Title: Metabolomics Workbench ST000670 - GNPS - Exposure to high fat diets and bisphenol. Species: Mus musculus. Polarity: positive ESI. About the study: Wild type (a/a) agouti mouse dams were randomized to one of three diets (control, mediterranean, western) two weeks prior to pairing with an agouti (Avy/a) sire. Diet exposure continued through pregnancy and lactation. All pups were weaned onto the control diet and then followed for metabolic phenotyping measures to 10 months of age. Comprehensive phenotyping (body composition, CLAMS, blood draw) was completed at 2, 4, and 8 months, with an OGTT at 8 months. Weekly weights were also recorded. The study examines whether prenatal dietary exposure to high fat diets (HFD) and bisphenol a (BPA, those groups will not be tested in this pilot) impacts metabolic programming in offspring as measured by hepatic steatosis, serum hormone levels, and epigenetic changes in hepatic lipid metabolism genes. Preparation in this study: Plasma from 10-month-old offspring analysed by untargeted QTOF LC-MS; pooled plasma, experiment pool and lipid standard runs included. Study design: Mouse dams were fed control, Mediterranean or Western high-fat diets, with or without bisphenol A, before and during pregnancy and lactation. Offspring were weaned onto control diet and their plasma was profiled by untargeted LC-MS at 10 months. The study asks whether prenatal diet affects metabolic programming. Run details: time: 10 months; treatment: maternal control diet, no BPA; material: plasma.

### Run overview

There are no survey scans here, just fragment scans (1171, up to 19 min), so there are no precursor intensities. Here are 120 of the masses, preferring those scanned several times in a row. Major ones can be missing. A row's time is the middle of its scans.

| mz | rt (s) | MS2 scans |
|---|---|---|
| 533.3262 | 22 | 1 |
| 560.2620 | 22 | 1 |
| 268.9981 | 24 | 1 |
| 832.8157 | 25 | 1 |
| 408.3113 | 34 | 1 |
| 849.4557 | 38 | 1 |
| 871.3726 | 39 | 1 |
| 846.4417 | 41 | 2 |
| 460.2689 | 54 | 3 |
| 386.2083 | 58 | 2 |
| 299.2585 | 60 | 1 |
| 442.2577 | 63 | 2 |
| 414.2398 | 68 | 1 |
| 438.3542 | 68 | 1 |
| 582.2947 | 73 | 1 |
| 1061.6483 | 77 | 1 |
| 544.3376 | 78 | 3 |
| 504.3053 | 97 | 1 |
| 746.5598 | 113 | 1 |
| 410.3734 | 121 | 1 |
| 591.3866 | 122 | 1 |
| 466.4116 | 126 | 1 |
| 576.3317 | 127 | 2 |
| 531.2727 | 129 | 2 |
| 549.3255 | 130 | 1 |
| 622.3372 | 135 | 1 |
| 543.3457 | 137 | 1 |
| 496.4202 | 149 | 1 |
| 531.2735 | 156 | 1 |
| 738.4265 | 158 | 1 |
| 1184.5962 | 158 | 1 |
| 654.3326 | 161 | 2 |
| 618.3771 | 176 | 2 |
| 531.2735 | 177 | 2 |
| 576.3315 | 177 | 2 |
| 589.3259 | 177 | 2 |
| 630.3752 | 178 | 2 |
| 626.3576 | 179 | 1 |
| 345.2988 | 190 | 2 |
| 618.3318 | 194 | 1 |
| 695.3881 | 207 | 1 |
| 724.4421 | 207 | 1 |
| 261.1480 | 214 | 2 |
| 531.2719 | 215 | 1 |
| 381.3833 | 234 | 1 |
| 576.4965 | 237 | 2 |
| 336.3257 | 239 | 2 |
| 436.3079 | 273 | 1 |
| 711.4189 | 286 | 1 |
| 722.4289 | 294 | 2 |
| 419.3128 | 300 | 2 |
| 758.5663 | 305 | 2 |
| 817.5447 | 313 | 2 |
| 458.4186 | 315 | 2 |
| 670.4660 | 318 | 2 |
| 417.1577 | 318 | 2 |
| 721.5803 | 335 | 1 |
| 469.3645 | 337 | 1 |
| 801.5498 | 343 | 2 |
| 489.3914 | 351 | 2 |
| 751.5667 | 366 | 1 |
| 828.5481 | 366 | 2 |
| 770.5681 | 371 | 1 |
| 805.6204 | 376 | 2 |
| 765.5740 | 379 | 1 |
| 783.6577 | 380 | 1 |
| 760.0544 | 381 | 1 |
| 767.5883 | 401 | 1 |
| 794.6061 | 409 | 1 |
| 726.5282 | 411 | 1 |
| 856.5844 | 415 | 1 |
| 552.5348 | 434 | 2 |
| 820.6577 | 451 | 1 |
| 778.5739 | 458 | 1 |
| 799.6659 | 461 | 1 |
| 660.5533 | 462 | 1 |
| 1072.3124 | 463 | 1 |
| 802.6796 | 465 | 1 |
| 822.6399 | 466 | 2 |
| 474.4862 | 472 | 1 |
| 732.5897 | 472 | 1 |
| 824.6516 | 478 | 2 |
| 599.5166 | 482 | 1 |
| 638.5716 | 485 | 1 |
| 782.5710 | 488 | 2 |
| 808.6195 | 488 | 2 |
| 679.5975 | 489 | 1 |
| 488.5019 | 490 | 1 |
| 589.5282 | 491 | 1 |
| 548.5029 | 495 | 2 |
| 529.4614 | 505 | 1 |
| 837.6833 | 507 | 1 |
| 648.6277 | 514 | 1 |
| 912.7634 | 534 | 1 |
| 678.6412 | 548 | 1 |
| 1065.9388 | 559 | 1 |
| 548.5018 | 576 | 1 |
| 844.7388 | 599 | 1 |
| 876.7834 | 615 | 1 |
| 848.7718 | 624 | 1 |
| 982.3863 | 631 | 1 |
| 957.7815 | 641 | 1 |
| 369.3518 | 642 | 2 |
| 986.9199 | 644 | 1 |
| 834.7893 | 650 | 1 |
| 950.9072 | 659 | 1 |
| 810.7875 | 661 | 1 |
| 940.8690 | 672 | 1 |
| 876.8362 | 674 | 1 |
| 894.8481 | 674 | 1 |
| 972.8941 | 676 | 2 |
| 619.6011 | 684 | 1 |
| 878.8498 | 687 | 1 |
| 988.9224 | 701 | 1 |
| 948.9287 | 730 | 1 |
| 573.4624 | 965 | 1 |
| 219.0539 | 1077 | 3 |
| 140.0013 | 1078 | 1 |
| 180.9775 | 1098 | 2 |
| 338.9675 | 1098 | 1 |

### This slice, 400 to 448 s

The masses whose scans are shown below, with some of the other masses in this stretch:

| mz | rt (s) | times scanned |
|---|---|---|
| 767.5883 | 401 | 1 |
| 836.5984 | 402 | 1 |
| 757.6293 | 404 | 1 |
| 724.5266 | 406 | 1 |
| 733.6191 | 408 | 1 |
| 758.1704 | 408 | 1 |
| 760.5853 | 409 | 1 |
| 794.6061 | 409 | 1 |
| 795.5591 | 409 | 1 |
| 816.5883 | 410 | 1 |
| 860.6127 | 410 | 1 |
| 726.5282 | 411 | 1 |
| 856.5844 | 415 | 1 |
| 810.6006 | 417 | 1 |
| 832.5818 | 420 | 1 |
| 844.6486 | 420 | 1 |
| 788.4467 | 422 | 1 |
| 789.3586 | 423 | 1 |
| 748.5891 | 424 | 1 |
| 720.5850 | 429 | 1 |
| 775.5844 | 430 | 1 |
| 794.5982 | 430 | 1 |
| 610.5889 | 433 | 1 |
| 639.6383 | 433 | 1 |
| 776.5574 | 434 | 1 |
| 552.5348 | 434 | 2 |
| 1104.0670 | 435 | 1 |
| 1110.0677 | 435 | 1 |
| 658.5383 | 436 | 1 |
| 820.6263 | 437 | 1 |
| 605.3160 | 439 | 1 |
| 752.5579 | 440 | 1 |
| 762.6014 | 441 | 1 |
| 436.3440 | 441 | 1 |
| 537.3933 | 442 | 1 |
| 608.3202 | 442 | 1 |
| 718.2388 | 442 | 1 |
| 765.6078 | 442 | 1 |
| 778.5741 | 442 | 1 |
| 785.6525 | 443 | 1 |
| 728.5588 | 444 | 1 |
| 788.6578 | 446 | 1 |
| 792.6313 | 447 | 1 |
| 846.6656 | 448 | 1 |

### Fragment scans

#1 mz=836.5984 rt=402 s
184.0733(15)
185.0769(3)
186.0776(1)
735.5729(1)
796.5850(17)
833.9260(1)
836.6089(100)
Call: Tentatively the lipid PC 40:6 (C48H84NO8P, [M+H]+). The selected precursor is its M+2 isotope peak. Estimated probability 0.54.

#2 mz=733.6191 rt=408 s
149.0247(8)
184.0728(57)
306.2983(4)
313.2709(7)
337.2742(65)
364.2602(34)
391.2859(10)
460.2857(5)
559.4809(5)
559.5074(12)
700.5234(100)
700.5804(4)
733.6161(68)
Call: Fragments are those of a sphingomyelin. Mass fits SM 36:0;O2, C41H85N2O6P, as [M+H]+.
Assigned peaks:
- 184.0728 C5H15NO4P+
- 337.2742 C21H37O3+
- 364.2602 C18H39NO4P+
- 733.6161 precursor

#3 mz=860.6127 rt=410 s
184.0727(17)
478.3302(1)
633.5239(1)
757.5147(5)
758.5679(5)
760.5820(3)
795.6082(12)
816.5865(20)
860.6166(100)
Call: [M+H]+ of PC 42:7, C50H86NO8P (rule-based lipid annotation).
Assigned peaks:
- 184.0727 C5H15NO4P+
- 757.5147 C45H74O7P+
- 816.5865 C48H83NO7P+
- 860.6166 precursor

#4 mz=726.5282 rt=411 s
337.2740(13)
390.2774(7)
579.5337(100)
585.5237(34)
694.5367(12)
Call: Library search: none. Formula candidates: C44H72NO7+, score 0.48.

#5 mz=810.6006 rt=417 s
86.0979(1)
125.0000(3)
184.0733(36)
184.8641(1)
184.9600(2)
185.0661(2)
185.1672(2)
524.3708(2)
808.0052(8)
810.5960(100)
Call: [M+H]+ of PC 38:4, C46H84NO8P (rule-based lipid annotation).
Assigned peaks:
- 125.0000 C2H6O4P+
- 184.0733 C5H15NO4P+
- 524.3708 C26H55NO7P+
- 810.5960 precursor

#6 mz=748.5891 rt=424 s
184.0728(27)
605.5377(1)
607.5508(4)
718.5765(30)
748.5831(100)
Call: Lipid: PC 33:0 (C41H82NO8P, [M+H]+).
Assigned peaks:
- 184.0728 C5H15NO4P+
- 718.5765 C40H81NO7P+
- 748.5831 precursor

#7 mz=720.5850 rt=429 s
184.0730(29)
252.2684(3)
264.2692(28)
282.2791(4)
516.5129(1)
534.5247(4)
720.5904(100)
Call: Probably PC O-32:0, C40H82NO7P, as [M+H]+. This scan alone may not settle the call. Estimated probability 0.79.
Assigned peaks:
- 184.0730 C5H15NO4P+
- 252.2684 C17H34N+
- 264.2692 C18H34N+
- 282.2791 C18H36NO+
- 534.5247 C35H68NO2+
- 720.5904 precursor

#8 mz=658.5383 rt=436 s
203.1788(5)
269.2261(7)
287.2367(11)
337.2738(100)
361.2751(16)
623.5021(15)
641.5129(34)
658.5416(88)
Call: Level 3: DG 18:2_20:4 | C41H68O5 | [M+NH4]+.
Assigned peaks:
- 203.1788 C15H23+
- 269.2261 C20H29+
- 287.2367 C20H31O+
- 337.2738 C21H37O3+
- 361.2751 C23H37O3+
- 623.5021 C41H67O4+
- 641.5129 C41H69O5+
- 658.5416 precursor

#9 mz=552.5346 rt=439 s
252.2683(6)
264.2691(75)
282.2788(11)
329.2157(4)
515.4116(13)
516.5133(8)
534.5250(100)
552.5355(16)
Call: Cer 18:1;O2/17:0, C35H69NO3, [M+H]+; ceramide by its class-specific fragments.
Assigned peaks:
- 252.2683 C17H34N+
- 264.2691 C18H34N+
- 282.2788 C18H36NO+
- 516.5133 C35H66NO+
- 534.5250 C35H68NO2+
- 552.5355 precursor

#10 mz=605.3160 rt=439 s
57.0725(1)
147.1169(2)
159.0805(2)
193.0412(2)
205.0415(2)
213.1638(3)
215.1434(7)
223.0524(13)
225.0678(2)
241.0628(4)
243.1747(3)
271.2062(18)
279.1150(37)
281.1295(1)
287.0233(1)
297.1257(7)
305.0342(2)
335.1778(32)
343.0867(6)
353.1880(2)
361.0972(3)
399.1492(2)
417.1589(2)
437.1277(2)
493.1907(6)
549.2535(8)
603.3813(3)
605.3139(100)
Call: Level 3: C33H50O6P2 | [M+H]+ | Bis (2,4-di-tert-butylphenyl) pentaerythritol diphosphite or isomer | CC(C)(C)c1ccc(OP2OCC3(CO2)COP(Oc2ccc(C(C)(C)C)cc2C(C)(C)C)OC3)c(C(C)(C)C)c1.
Assigned peaks:
- 159.0805 C11H11O+
- 213.1638 C16H21+
- 215.1434 C15H19O+
- 223.0524 C11H12O3P+
- 243.1747 C17H23O+
- 271.2062 C19H27O+
- 335.1778 C19H28O3P+
- 605.3139 precursor

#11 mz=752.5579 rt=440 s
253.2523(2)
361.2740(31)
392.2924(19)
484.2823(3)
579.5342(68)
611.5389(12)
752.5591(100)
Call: Tentatively the lipid PE O-38:5 (C43H78NO7P, [M+H]+). Estimated probability 0.56.
Assigned peaks:
- 361.2740 C23H37O3+
- 579.5342 C37H71O4+
- 611.5389 C41H71O3+
- 752.5591 precursor

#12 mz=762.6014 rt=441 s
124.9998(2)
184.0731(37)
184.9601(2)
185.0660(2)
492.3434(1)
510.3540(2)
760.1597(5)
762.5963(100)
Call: Lipid: PC 34:0 (C42H84NO8P, [M+H]+).
Assigned peaks:
- 124.9998 C2H6O4P+
- 184.0731 C5H15NO4P+
- 510.3540 C25H53NO7P+
- 762.5963 precursor

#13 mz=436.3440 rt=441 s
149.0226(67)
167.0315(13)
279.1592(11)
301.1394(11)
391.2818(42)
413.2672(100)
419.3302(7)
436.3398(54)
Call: Composition C26H46NO4+; not identified further. This scan alone may not settle the call.

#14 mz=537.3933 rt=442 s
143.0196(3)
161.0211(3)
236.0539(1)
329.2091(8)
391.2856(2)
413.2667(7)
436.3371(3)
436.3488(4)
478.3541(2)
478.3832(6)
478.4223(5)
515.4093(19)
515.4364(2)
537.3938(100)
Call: Composition C35H53O4+; not identified further. This scan alone may not settle the call.

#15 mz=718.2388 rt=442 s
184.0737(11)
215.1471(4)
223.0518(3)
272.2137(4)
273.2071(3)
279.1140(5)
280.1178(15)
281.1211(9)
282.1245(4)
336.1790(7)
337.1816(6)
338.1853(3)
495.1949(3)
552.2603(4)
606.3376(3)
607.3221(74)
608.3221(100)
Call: Formula C32H39BrF3N9O2 ([M+H]+), rings plus double bonds: 16. No structure assigned.
Assigned peaks:
- 215.1471 C7H18F3N4+
- 272.2137 C14H27FN3O+
- 279.1140 C17H15N2O2+
- 607.3221 C31H39F2N9O2+•
- 608.3221 C32H39F3N8O+•

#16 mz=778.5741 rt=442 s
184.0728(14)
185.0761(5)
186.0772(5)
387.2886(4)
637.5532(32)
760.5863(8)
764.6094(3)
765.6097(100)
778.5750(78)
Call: Best ion formula, uncertain: C45H81NO7P+.

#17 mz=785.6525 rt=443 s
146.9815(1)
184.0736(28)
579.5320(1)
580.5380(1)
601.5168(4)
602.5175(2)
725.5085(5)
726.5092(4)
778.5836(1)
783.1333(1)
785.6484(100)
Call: [M+H]+ of SM 40:2;O2, C45H89N2O6P. Estimated probability 0.97.
Assigned peaks:
- 184.0736 C5H15NO4P+
- 785.6484 precursor

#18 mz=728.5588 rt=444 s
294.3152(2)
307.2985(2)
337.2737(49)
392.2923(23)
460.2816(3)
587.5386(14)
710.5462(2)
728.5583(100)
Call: Tentatively the lipid PE O-36:3 (C41H78NO7P, [M+H]+). Estimated probability 0.52.
Assigned peaks:
- 307.2985 C21H39O+
- 337.2737 C21H37O3+
- 460.2816 C23H43NO6P+
- 587.5386 C39H71O3+
- 728.5583 precursor

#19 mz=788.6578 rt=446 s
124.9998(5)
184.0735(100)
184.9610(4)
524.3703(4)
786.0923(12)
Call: C44H91N3O6P+; most likely C44H87N2O6P as [M+NH4]+. No structure assigned. Estimated probability 0.92. Class: Sphingolipids.
Assigned peaks:
- 124.9998 C2H6O4P+
- 184.0735 C5H15NO4P+

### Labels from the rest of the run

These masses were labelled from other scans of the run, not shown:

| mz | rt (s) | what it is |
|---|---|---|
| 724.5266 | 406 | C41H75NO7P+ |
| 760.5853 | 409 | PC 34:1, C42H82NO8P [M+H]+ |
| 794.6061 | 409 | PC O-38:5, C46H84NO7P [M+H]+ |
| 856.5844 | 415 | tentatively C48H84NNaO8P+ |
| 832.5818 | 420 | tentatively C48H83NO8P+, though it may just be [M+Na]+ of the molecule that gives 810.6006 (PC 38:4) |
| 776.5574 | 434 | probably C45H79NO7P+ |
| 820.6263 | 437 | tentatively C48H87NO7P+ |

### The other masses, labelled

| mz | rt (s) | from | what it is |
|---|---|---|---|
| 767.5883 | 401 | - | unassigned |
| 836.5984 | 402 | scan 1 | perhaps an isotope peak of C48H85NO8P+ |
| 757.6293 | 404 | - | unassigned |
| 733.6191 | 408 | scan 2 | SM 36:0;O2, C41H85N2O6P [M+H]+ |
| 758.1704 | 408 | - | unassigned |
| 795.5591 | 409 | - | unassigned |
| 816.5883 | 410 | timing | probably [M+Na]+ of the molecule that gives 794.6061 (PC O-38:5) |
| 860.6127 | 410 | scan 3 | PC 42:7, C50H86NO8P [M+H]+ |
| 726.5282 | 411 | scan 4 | unassigned |
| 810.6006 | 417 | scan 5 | PC 38:4, C46H84NO8P [M+H]+ |
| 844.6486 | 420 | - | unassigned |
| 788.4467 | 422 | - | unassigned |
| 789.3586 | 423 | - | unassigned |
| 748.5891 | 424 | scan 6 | PC 33:0, C41H82NO8P [M+H]+ |
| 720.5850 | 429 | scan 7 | likely PC O-32:0, C40H82NO7P [M+H]+ |
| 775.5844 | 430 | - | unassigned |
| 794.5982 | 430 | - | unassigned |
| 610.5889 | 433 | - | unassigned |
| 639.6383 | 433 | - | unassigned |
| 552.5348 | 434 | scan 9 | Cer 18:1;O2/17:0, C35H69NO3 [M+H]+ |
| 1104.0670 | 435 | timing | probably [2M+H]+ of the molecule that gives 552.5348 (Cer 18:1;O2/17:0) |
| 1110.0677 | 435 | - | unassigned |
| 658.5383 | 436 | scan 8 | DG 18:2_20:4, C41H68O5 [M+NH4]+ |
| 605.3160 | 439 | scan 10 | tentatively Bis (2,4-di-tert-butylphenyl) pentaerythritol diphosphite or an isomer, C33H50O6P2 [M+H]+, usually a lab contaminant |
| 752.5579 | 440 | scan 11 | tentatively PE O-38:5, C43H78NO7P [M+H]+ |
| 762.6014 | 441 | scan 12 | PC 34:0, C42H84NO8P [M+H]+ |
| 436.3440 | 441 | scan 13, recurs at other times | probably C26H46NO4+ (perhaps background, or a peak's tail) |
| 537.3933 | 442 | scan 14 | probably C35H53O4+ |
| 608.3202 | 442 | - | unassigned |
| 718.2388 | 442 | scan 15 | probably C32H39BrF3N9O2 [M+H]+ |
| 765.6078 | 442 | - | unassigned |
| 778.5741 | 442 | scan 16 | tentatively C45H81NO7P+ |
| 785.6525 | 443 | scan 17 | SM 40:2;O2, C45H89N2O6P [M+H]+ |
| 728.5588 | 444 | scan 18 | tentatively PE O-36:3, C41H78NO7P [M+H]+ |
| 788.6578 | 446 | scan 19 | probably C44H87N2O6P [M+NH4]+ |
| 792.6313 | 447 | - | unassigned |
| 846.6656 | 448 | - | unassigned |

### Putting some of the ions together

- At 409 s, 2 masses probably come from one molecule, PC O-38:5 (C46H84NO7P): 794.6061 [M+H]+ and 816.5883 [M+Na]+.
- At 434 s, 2 masses probably come from one molecule, Cer 18:1;O2/17:0 (C35H69NO3): 552.5348 [M+H]+ and 1104.0670 [2M+H]+.